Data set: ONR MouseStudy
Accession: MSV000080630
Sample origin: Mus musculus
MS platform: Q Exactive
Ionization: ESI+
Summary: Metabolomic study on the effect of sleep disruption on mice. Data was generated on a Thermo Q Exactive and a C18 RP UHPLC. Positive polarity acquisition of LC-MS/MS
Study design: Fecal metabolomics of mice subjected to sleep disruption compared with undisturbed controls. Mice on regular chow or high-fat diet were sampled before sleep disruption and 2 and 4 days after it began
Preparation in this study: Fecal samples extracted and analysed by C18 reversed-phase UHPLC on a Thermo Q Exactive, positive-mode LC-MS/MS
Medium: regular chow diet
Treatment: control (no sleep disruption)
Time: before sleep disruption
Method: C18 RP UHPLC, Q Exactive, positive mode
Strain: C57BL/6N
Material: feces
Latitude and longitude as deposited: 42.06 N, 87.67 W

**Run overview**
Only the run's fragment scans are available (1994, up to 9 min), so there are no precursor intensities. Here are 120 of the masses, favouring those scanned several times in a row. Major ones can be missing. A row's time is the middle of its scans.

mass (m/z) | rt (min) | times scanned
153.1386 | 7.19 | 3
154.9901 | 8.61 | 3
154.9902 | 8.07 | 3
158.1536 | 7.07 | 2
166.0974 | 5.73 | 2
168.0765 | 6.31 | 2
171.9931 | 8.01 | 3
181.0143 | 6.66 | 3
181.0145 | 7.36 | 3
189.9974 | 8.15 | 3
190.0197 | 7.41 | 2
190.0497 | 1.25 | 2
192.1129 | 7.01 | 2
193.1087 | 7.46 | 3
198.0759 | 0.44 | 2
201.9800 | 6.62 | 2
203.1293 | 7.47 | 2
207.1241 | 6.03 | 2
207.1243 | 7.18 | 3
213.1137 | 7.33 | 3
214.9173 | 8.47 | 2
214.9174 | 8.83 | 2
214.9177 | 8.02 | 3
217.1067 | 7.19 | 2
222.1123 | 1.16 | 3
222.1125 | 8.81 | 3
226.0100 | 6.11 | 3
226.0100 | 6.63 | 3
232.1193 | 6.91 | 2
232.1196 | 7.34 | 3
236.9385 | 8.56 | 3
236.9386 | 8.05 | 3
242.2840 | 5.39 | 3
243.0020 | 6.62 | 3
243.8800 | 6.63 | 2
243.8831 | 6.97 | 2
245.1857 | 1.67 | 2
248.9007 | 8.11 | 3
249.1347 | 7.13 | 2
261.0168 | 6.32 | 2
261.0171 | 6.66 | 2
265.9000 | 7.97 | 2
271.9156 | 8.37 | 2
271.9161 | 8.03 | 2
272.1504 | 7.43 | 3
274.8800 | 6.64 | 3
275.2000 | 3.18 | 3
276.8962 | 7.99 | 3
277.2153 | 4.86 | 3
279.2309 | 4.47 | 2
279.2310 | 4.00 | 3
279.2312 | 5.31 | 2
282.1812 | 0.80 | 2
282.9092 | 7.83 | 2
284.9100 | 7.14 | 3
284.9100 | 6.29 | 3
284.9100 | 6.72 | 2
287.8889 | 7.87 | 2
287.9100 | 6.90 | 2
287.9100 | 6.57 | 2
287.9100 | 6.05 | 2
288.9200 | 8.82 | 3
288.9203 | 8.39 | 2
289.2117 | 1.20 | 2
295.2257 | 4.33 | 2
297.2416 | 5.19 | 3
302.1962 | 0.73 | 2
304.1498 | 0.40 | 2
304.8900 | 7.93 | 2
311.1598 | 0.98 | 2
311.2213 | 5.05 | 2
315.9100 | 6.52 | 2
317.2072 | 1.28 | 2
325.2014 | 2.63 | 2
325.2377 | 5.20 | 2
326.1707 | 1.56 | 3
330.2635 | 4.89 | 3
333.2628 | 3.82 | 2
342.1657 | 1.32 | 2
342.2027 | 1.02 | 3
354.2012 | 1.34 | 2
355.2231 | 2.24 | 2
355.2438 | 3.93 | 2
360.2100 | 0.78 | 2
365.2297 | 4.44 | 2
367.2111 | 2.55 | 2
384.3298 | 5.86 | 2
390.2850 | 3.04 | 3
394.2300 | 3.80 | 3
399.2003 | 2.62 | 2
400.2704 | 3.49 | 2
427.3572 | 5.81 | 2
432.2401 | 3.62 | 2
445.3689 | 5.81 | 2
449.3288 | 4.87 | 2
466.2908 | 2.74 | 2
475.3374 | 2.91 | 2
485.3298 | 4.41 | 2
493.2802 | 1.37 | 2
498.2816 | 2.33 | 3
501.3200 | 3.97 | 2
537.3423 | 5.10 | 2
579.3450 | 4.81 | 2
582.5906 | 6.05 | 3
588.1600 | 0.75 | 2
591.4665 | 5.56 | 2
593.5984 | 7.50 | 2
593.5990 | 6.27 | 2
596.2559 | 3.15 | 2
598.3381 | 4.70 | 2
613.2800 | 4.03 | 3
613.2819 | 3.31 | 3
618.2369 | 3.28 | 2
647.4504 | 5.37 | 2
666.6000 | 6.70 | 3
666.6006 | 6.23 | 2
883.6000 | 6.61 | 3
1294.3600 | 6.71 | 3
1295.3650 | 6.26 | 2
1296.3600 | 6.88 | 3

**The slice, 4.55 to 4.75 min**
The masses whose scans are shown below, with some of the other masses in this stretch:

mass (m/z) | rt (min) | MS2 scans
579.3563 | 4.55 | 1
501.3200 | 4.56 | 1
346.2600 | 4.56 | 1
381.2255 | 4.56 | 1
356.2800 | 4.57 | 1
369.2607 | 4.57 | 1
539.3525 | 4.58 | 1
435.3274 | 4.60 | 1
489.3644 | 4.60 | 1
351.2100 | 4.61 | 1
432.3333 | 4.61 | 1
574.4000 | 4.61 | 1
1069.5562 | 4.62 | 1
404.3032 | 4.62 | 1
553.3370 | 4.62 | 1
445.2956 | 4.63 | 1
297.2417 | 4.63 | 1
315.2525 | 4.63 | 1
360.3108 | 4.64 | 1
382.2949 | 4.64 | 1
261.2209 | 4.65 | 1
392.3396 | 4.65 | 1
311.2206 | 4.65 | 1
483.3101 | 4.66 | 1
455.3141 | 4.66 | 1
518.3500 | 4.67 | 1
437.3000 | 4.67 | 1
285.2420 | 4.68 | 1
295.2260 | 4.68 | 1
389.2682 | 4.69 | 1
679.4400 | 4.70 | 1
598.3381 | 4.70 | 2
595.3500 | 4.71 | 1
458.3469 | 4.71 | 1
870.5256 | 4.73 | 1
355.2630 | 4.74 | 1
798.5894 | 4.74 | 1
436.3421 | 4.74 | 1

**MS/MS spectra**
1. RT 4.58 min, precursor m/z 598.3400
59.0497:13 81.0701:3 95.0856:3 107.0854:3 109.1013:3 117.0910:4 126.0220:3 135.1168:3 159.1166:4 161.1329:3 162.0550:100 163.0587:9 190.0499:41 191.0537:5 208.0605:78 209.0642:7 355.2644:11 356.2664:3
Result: Low-mass fragments fit 59.0497 C3H7O+. Formula candidates: C31H52NO8S+ 0.21. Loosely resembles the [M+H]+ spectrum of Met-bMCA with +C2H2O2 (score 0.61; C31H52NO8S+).

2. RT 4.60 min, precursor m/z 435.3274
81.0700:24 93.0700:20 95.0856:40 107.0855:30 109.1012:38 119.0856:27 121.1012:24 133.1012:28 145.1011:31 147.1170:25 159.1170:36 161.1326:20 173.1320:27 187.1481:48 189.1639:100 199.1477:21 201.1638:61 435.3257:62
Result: Ion formula C30H43O2+; adduct and structure open. (p = 1.00).
Peak formulas, by exact mass: 435.3257 = C30H43O2+ (precursor) | 201.1638 = C15H21+ | 199.1477 = C15H19+ | 189.1639 = C14H21+ | 187.1481 = C14H19+ | 173.1320 = C13H17+ | 161.1326 = C12H17+ | 159.1170 = C12H15+ | 147.1170 = C11H15+ | 145.1011 = C11H13+ | 119.0856 = C9H11+ | 109.1012 = C8H13+ | 107.0855 = C8H11+ | 95.0856 = C7H11+ | 93.0700 = C7H9+ | 81.0700 = C6H9+

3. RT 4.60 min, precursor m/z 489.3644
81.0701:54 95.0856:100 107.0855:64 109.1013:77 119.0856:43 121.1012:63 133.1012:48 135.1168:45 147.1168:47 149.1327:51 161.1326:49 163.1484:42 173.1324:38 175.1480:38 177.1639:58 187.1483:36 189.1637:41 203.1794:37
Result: Low-mass fragments fit 173.1324 C13H17+, 163.1484 C12H19+, 161.1326 C12H17+, 149.1327 C11H17+, 147.1168 C11H15+, 135.1168 C10H15+, 119.0856 C9H11+, 109.1013 C8H13+, 107.0855 C8H11+, 95.0856 C7H11+, 81.0701 C6H9+. Formula candidates: C24H49N4O6+ 0.09.

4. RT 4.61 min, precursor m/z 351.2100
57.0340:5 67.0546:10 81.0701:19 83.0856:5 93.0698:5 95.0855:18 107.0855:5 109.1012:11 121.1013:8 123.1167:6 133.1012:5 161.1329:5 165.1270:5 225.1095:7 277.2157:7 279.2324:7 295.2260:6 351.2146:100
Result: Low-mass fragments fit 161.1329 C12H17+, 123.1167 C9H15+, 109.1012 C8H13+, 107.0855 C8H11+, 95.0855 C7H11+, 93.0698 C7H9+, 83.0856 C6H11+, 81.0701 C6H9+, 67.0546 C5H7+, 57.0340 C3H5O+. Formula candidates: C19H31N2O2S+ 0.17.

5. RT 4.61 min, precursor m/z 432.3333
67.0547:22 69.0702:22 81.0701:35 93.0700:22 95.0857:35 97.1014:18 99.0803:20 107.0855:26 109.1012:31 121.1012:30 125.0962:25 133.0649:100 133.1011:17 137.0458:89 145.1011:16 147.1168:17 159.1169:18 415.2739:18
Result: Low-mass fragments fit 159.1169 C12H15+, 147.1168 C11H15+, 145.1011 C11H13+, 109.1012 C8H13+, 107.0855 C8H11+, 97.1014 C7H13+, 95.0857 C7H11+, 93.0700 C7H9+, 81.0701 C6H9+, 69.0702 C5H9+, 67.0547 C5H7+.

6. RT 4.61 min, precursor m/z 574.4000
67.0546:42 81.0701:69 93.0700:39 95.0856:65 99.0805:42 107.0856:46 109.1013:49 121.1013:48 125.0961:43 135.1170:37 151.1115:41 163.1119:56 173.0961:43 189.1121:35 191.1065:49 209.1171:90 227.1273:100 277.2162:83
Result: Low-mass fragments fit 135.1170 C10H15+, 109.1013 C8H13+, 107.0856 C8H11+, 95.0856 C7H11+, 93.0700 C7H9+, 81.0701 C6H9+, 67.0546 C5H7+. Formula candidates: C34H57NO4P+ 0.15.

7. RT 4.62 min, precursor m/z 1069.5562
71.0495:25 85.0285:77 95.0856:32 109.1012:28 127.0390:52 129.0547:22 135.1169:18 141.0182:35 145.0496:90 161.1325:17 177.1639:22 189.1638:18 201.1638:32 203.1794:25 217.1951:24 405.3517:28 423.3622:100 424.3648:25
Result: Likely Soyasaponin bg, CC1=C(O)C(=O)CC(OC2CC(C)(C)CC3C4=CCC5C6(C)CCC(OC7OC(C(=O)O)C(O)C(O)C7OC7OC(CO)C(O)C(O)C7OC7OC(C)C(O)C(O)C7O)C(C)(CO)C6CCC5(C)C4(C)CCC23C)O1 or a close isomer (C54H84O21, [M+H]+). (p = 0.90).
Peak formulas, by exact mass: 423.3622 = C30H47O+ | 405.3517 = C30H45+ | 217.1951 = C16H25+ | 203.1794 = C15H23+ | 201.1638 = C15H21+ | 189.1638 = C14H21+ | 177.1639 = C13H21+ | 161.1325 = C12H17+ | 145.0496 = C6H9O4+ | 141.0182 = C6H5O4+ | 135.1169 = C10H15+ | 129.0547 = C6H9O3+ | 127.0390 = C6H7O3+ | 109.1012 = C8H13+ | 95.0856 = C7H11+ | 85.0285 = C4H5O2+ | 71.0495 = C4H7O+
Structure candidates, most likely first: Soyasaponin bg, CC1=C(O)C(=O)CC(OC2CC(C)(C)CC3C4=CCC5C6(C)CCC(OC7OC(C(=O)O)C(O)C(O)C7OC7OC(CO)C(O)C(O)C7OC7OC(C)C(O)C(O)C7O)C(C)(CO)C6CCC5(C)C4(C)CCC23C)O1 as [M+H]+: 0.21 | Primulic acid, CC1OC(OC2C(OC3CCC4(C)C(CCC5(C)C4CC=C4C6CC(C)(C)CCC6(CO)C(O)CC45C)C3(C)C)OC(C(=O)O)C(OC3OC(COC4OC(CO)C(O)C(O)C4O)C(O)C(O)C3O)C2O)C(O)C(O)C1O as [M+H-2H2O]+: 0.03 | not listed: 0.76

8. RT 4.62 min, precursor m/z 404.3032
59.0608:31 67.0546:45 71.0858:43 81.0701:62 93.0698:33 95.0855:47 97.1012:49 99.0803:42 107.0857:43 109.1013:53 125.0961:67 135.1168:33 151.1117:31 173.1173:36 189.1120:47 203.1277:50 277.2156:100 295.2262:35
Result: Ion C21H42NO6+, likely [M+NH4]+ of C21H38O6; structure open. (p = 0.94).
Peak formulas, by exact mass: 295.2262 = C18H31O3+ | 277.2156 = C18H29O2+ | 203.1277 = C10H19O4+ | 189.1120 = C9H17O4+ | 173.1173 = C9H17O3+ | 151.1117 = C10H15O+ | 135.1168 = C10H15+ | 125.0961 = C8H13O+ | 109.1013 = C8H13+ | 107.0857 = C8H11+ | 99.0803 = C6H11O+ | 97.1012 = C7H13+ | 95.0855 = C7H11+ | 93.0698 = C7H9+ | 81.0701 = C6H9+ | 71.0858 = C5H11+ | 67.0546 = C5H7+

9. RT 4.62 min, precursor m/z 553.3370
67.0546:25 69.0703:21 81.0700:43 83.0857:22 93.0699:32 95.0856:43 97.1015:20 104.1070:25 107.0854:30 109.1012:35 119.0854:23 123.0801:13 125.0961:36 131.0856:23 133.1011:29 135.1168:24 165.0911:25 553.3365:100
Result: Low-mass fragments fit 135.1168 C10H15+, 131.0856 C10H11+, 119.0854 C9H11+, 109.1012 C8H13+, 107.0854 C8H11+, 104.1070 C5H14NO+, 97.1015 C7H13+, 95.0856 C7H11+, 93.0699 C7H9+, 83.0857 C6H11+, 81.0700 C6H9+, 69.0703 C5H9+, 67.0546 C5H7+. Possible markers: 104.1070 (choline).

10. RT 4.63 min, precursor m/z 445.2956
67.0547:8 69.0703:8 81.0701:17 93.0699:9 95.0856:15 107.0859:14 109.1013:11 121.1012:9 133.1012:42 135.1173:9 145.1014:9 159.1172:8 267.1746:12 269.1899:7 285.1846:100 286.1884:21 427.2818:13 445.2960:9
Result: Ion formula C27H41O5+; adduct and structure open. (p = 1.00).
Peak formulas, by exact mass: 445.2960 = C27H41O5+ (precursor) | 427.2818 = C27H39O4+ | 285.1846 = C19H25O2+ | 269.1899 = C19H25O+ | 267.1746 = C19H23O+ | 159.1172 = C12H15+ | 145.1014 = C11H13+ | 135.1173 = C10H15+ | 109.1013 = C8H13+ | 107.0859 = C8H11+ | 95.0856 = C7H11+ | 93.0699 = C7H9+ | 81.0701 = C6H9+ | 69.0703 = C5H9+ | 67.0547 = C5H7+

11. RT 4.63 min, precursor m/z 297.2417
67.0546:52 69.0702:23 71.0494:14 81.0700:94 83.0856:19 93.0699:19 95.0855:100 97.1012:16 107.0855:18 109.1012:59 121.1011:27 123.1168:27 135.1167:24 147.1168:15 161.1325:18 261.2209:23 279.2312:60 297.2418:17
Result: Ion formula C18H33O3+; adduct and structure open. (p = 1.00).
Peak formulas, by exact mass: 297.2418 = C18H33O3+ (precursor) | 279.2312 = C18H31O2+ | 261.2209 = C18H29O+ | 161.1325 = C12H17+ | 147.1168 = C11H15+ | 135.1167 = C10H15+ | 123.1168 = C9H15+ | 109.1012 = C8H13+ | 107.0855 = C8H11+ | 97.1012 = C7H13+ | 95.0855 = C7H11+ | 93.0699 = C7H9+ | 83.0856 = C6H11+ | 81.0700 = C6H9+ | 71.0494 = C4H7O+ | 69.0702 = C5H9+ | 67.0546 = C5H7+

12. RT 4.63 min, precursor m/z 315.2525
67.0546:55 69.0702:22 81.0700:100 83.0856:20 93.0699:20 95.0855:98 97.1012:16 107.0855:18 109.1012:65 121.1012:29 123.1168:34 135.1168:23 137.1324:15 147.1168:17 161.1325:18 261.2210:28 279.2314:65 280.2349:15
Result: Ion C18H35O4+, likely [M+H]+ of C18H34O4; structure open. (p = 0.80).
Peak formulas, by exact mass: 279.2314 = C18H31O2+ | 261.2210 = C18H29O+ | 161.1325 = C12H17+ | 147.1168 = C11H15+ | 137.1324 = C10H17+ | 135.1168 = C10H15+ | 123.1168 = C9H15+ | 109.1012 = C8H13+ | 107.0855 = C8H11+ | 97.1012 = C7H13+ | 95.0855 = C7H11+ | 93.0699 = C7H9+ | 83.0856 = C6H11+ | 81.0700 = C6H9+ | 69.0702 = C5H9+ | 67.0546 = C5H7+
Structure candidates for C18H34O4 [M+H]+, most likely first: 18-hydroxy-(9,10)-epoxy-octadecanoate, O=C(O)CCCCCCCC1OC1CCCCCCCCO: 0.10 | not listed: 0.90

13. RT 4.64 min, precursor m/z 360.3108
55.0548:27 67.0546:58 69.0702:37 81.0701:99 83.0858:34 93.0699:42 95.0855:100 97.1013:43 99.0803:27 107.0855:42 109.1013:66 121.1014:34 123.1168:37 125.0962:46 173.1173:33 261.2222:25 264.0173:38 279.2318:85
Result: Ion C20H42NO4+, likely [M+NH4]+ of C20H38O4; structure open. (p = 0.84).
Peak formulas, by exact mass: 279.2318 = C18H31O2+ | 261.2222 = C18H29O+ | 173.1173 = C9H17O3+ | 125.0962 = C8H13O+ | 123.1168 = C9H15+ | 109.1013 = C8H13+ | 107.0855 = C8H11+ | 99.0803 = C6H11O+ | 97.1013 = C7H13+ | 95.0855 = C7H11+ | 93.0699 = C7H9+ | 83.0858 = C6H11+ | 81.0701 = C6H9+ | 69.0702 = C5H9+ | 67.0546 = C5H7+ | 55.0548 = C4H7+

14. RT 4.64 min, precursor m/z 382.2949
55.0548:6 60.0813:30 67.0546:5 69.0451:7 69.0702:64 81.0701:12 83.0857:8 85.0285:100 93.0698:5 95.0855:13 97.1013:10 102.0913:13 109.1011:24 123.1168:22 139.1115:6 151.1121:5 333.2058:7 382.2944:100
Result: Ion formula C22H40NO4+; adduct and structure open. (p = 1.00).
Peak formulas, by exact mass: 382.2944 = C22H40NO4+ (precursor) | 151.1121 = C10H15O+ | 139.1115 = C9H15O+ | 123.1168 = C9H15+ | 109.1011 = C8H13+ | 102.0913 = C5H12NO+ | 97.1013 = C7H13+ | 95.0855 = C7H11+ | 93.0698 = C7H9+ | 85.0285 = C4H5O2+ | 83.0857 = C6H11+ | 81.0701 = C6H9+ | 69.0702 = C5H9+ | 67.0546 = C5H7+ | 60.0813 = C3H10N+ | 55.0548 = C4H7+

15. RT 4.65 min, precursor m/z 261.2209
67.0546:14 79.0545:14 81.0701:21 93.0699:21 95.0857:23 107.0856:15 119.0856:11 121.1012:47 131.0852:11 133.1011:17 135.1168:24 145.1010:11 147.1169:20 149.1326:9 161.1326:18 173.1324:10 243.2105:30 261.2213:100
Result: Ion formula C18H29O+; adduct and structure open. (p = 1.00). Class: Fatty Acyls.
Peak formulas, by exact mass: 261.2213 = C18H29O+ (precursor) | 243.2105 = C18H27+ | 173.1324 = C13H17+ | 161.1326 = C12H17+ | 149.1326 = C11H17+ | 147.1169 = C11H15+ | 145.1010 = C11H13+ | 135.1168 = C10H15+ | 131.0852 = C10H11+ | 119.0856 = C9H11+ | 107.0856 = C8H11+ | 95.0857 = C7H11+ | 93.0699 = C7H9+ | 81.0701 = C6H9+ | 79.0545 = C6H7+ | 67.0546 = C5H7+

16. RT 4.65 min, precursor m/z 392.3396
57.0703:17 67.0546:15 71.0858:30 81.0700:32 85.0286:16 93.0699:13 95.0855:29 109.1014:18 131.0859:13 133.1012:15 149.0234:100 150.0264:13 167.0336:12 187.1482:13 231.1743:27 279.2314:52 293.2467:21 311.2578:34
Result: Ion C21H46NO5+, likely [M+NH4]+ of C21H42O5; structure open. (p = 0.93). Class: Fatty Acyls.
Peak formulas, by exact mass: 311.2578 = C19H35O3+ | 293.2467 = C19H33O2+ | 279.2314 = C18H31O2+ | 187.1482 = C14H19+ | 131.0859 = C10H11+ | 109.1014 = C8H13+ | 95.0855 = C7H11+ | 93.0699 = C7H9+ | 85.0286 = C4H5O2+ | 81.0700 = C6H9+ | 71.0858 = C5H11+ | 67.0546 = C5H7+ | 57.0703 = C4H9+
Structure candidates for C21H42O5 [M+NH4]+, most likely first: 10,13,15-trimethoxyoctadecanoic acid, CCCC(CC(CCC(CCCCCCCCC(=O)O)OC)OC)OC: 0.05 | 9,12,15-trimethoxyoctadecanoic acid, CCCC(CCC(CCC(CCCCCCCC(=O)O)OC)OC)OC: 0.04 | 6,9,12-trimethoxyoctadecanoic acid, CCCCCCC(CCC(CCC(CCCCC(=O)O)OC)OC)OC: 0.04 | 9,13,15-trimethoxyoctadecanoic acid, CCCC(CC(CCCC(CCCCCCCC(=O)O)OC)OC)OC: 0.04 | COC(=O)CCCCCCCC(OC)C(CCCCCCCCO)OC (in silico): 0.03 | not listed: 0.80

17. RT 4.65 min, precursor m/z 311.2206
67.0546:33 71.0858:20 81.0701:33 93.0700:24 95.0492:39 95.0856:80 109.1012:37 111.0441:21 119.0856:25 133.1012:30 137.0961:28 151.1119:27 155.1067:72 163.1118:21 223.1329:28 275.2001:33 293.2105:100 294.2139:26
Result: Ion formula C18H31O4+; adduct and structure open. (p = 1.00).
Peak formulas, by exact mass: 293.2105 = C18H29O3+ | 275.2001 = C18H27O2+ | 223.1329 = C13H19O3+ | 163.1118 = C11H15O+ | 155.1067 = C9H15O2+ | 151.1119 = C10H15O+ | 137.0961 = C9H13O+ | 119.0856 = C9H11+ | 111.0441 = C6H7O2+ | 109.1012 = C8H13+ | 95.0856 = C7H11+ | 95.0492 = C6H7O+ | 93.0700 = C7H9+ | 81.0701 = C6H9+ | 71.0858 = C5H11+ | 67.0546 = C5H7+

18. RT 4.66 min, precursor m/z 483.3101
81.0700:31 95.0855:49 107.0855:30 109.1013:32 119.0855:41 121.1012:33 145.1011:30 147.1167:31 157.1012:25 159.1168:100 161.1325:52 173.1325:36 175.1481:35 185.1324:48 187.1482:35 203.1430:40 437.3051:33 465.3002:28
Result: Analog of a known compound (C#CCOC(=O)C1(C)CCC2(C)CCC3(C)C(=C2C1)CC(=O)C1C2(C)CCC(OC(C)=O)C(C)(C)C2CCC13C); mass difference -68.0626, -C5H8. (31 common, 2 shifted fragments) Ion C30H43O5+, neutral C30H42O5. The scaffold is a hypothesis.
Peak formulas, by exact mass: 203.1430 = C14H19O+ | 187.1482 = C14H19+ | 185.1324 = C14H17+ | 175.1481 = C13H19+ | 173.1325 = C13H17+ | 161.1325 = C12H17+ | 159.1168 = C12H15+ | 157.1012 = C12H13+ | 147.1167 = C11H15+ | 145.1011 = C11H13+ | 119.0855 = C9H11+ | 109.1013 = C8H13+ | 107.0855 = C8H11+ | 95.0855 = C7H11+ | 81.0700 = C6H9+

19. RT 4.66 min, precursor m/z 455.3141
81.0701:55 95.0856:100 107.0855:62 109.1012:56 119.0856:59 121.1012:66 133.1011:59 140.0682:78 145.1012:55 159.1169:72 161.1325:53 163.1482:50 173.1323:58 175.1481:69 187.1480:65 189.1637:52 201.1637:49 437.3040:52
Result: Ion formula C29H43O4+; adduct and structure open. (p = 1.00).
Peak formulas, by exact mass: 437.3040 = C29H41O3+ | 201.1637 = C15H21+ | 189.1637 = C14H21+ | 187.1480 = C14H19+ | 175.1481 = C13H19+ | 173.1323 = C13H17+ | 163.1482 = C12H19+ | 161.1325 = C12H17+ | 159.1169 = C12H15+ | 145.1012 = C11H13+ | 119.0856 = C9H11+ | 109.1012 = C8H13+ | 107.0855 = C8H11+ | 95.0856 = C7H11+ | 81.0701 = C6H9+

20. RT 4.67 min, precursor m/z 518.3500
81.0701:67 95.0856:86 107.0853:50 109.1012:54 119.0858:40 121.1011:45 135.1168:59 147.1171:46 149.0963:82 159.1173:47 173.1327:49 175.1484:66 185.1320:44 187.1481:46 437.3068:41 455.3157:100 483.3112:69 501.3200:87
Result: Ion C30H48NO6+, likely [M+NH4]+ of C30H44O6; structure open. (p = 0.97).
Peak formulas, by exact mass: 501.3200 = C30H45O6+ | 483.3112 = C30H43O5+ | 455.3157 = C29H43O4+ | 437.3068 = C29H41O3+ | 187.1481 = C14H19+ | 185.1320 = C14H17+ | 175.1484 = C13H19+ | 173.1327 = C13H17+ | 159.1173 = C12H15+ | 149.0963 = C10H13O+ | 147.1171 = C11H15+ | 135.1168 = C10H15+ | 119.0858 = C9H11+ | 109.1012 = C8H13+ | 107.0853 = C8H11+ | 95.0856 = C7H11+ | 81.0701 = C6H9+

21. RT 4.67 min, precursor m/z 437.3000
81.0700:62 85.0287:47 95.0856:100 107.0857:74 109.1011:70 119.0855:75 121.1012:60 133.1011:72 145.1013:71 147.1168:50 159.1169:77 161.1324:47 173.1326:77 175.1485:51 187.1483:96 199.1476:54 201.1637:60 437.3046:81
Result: Formula candidates: C24H41N2O5+ 0.72. The first would be C24H40N2O5 as [M+H]+. Assuming C24H41N2O5+: peaks explained: 201.1637 C15H21+, 199.1476 C15H19+, 187.1483 C14H19+, 175.1485 C13H19+, 173.1326 C13H17+, 161.1324 C12H17+, 159.1169 C12H15+, 147.1168 C11H15+, 145.1013 C11H13+, 119.0855 C9H11+, 109.1011 C8H13+, 107.0857 C8H11+, 95.0856 C7H11+, 85.0287 C4H5O2+, 81.0700 C6H9+.

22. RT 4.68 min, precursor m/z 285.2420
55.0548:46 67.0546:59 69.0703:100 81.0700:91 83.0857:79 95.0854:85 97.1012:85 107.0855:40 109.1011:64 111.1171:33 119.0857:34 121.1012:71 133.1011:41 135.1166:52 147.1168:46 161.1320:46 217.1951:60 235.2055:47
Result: Ion formula C17H33O3+; adduct and structure open. (p = 1.00). Class: Fatty Acyls.
Peak formulas, by exact mass: 235.2055 = C16H27O+ | 217.1951 = C16H25+ | 147.1168 = C11H15+ | 135.1166 = C10H15+ | 119.0857 = C9H11+ | 111.1171 = C8H15+ | 109.1011 = C8H13+ | 107.0855 = C8H11+ | 97.1012 = C7H13+ | 95.0854 = C7H11+ | 83.0857 = C6H11+ | 81.0700 = C6H9+ | 69.0703 = C5H9+ | 67.0546 = C5H7+ | 55.0548 = C4H7+

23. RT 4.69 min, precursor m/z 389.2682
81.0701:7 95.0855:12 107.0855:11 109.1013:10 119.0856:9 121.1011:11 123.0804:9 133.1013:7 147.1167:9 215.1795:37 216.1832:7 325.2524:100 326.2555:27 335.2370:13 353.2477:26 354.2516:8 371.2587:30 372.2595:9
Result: Level 3: related to the [M+H-H2O]+ ion of a known compound, CC(C=CC(=O)O)C1CCC2C3CCC4CC(O)CCC4(C)C3CC(O)C12C, with +O (+15.9949 Da). 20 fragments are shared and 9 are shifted. That gives C24H37O4+. The scaffold is a hypothesis.
Peak formulas, by exact mass: 371.2587 = C24H35O3+ | 353.2477 = C24H33O2+ | 335.2370 = C24H31O+ | 325.2524 = C23H33O+ | 215.1795 = C16H23+ | 147.1167 = C11H15+ | 123.0804 = C8H11O+ | 119.0856 = C9H11+ | 109.1013 = C8H13+ | 107.0855 = C8H11+ | 95.0855 = C7H11+

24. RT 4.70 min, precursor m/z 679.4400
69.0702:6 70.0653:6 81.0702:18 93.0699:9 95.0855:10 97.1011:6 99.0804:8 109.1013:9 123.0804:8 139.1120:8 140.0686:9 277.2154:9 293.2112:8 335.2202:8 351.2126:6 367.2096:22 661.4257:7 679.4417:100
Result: Low-mass fragments fit 109.1013 C8H13+, 97.1011 C7H13+, 95.0855 C7H11+, 93.0699 C7H9+, 81.0702 C6H9+, 70.0653 C4H8N+, 69.0702 C5H9+. Possible markers: 70.0653 (proline immonium).

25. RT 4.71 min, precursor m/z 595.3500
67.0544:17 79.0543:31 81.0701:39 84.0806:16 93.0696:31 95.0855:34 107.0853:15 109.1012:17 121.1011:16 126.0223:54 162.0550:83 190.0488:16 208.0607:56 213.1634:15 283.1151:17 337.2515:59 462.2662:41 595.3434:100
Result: Low-mass fragments fit 109.1012 C8H13+, 107.0853 C8H11+, 95.0855 C7H11+, 93.0696 C7H9+, 84.0806 C5H10N+, 81.0701 C6H9+, 79.0543 C6H7+, 67.0544 C5H7+. Possible markers: 84.0806 (lysine or pipecolate immonium).

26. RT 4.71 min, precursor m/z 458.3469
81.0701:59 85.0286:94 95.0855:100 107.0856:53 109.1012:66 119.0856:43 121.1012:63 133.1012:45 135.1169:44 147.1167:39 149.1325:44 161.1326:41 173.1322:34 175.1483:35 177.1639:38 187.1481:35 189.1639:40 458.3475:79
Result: Level 3: CAR 18:1;O2 | C25H47NO6 | [M+H]+. The places of the oxygens and of any double bond are not determined.
Peak formulas, by exact mass: 458.3475 = C25H48NO6+ (precursor) | 189.1639 = C14H21+ | 187.1481 = C14H19+ | 177.1639 = C13H21+ | 175.1483 = C13H19+ | 173.1322 = C13H17+ | 161.1326 = C12H17+ | 149.1325 = C11H17+ | 147.1167 = C11H15+ | 135.1169 = C10H15+ | 119.0856 = C9H11+ | 109.1012 = C8H13+ | 107.0856 = C8H11+ | 95.0855 = C7H11+ | 85.0286 = C4H5O2+ | 81.0701 = C6H9+

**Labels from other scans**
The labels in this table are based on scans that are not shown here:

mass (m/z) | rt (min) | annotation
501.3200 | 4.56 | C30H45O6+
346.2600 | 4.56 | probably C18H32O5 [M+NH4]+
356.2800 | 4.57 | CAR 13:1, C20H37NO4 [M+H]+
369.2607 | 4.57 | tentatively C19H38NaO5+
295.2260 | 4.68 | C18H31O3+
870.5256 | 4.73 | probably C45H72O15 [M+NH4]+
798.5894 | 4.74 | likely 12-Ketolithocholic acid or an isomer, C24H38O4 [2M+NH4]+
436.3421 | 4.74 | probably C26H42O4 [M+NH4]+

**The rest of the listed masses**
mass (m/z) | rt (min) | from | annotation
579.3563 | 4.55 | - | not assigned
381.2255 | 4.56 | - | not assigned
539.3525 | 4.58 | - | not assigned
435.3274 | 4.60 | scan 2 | C30H43O2+
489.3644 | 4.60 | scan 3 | not assigned
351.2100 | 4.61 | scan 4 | not assigned
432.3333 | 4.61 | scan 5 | not assigned
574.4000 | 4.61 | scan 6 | not assigned
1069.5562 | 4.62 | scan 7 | likely Soyasaponin bg or an isomer, C54H84O21 [M+H]+
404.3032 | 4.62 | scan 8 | probably C21H38O6 [M+NH4]+
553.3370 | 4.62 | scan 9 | not assigned
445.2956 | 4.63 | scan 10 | C27H41O5+
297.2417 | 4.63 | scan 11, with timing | probably [M+H-H2O]+ of the molecule that gives 315.2525 (C18H34O4)
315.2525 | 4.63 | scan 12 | probably C18H34O4 [M+H]+
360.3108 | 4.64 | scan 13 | probably C20H38O4 [M+NH4]+
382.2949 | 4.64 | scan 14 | C22H40NO4+
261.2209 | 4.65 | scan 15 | C18H29O+
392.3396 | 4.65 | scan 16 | probably C21H42O5 [M+NH4]+
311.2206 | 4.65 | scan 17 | C18H31O4+
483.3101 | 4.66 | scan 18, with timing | probably [M+H-H2O]+ of the molecule that gives 518.3500 (C30H44O6)
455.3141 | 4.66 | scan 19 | C29H43O4+
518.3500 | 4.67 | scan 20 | probably C30H44O6 [M+NH4]+
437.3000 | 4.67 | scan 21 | not assigned
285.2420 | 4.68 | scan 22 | C17H33O3+
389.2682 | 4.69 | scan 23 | C24H37O4+
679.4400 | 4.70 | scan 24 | not assigned
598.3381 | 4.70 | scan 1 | not assigned
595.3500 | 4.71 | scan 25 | not assigned
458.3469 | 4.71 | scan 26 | CAR 18:1;O2, C25H47NO6 [M+H]+
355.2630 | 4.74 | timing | probably [M+H-2H2O]+ of the molecule that gives 798.5894 (likely 12-Ketolithocholic acid or an isomer)

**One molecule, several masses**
- At 4.63 min, 2 masses probably come from one molecule, C18H34O4: 315.2525 [M+H]+ and 297.2417 [M+H-H2O]+.
- At 4.67 min, 2 masses probably come from one molecule, C30H44O6: 518.3500 [M+NH4]+ and 483.3101 [M+H-H2O]+.
- At 4.74 min, 2 masses probably come from one molecule, likely 12-Ketolithocholic acid or an isomer (C24H38O4): 798.5894 [2M+NH4]+ and 355.2630 [M+H-2H2O]+.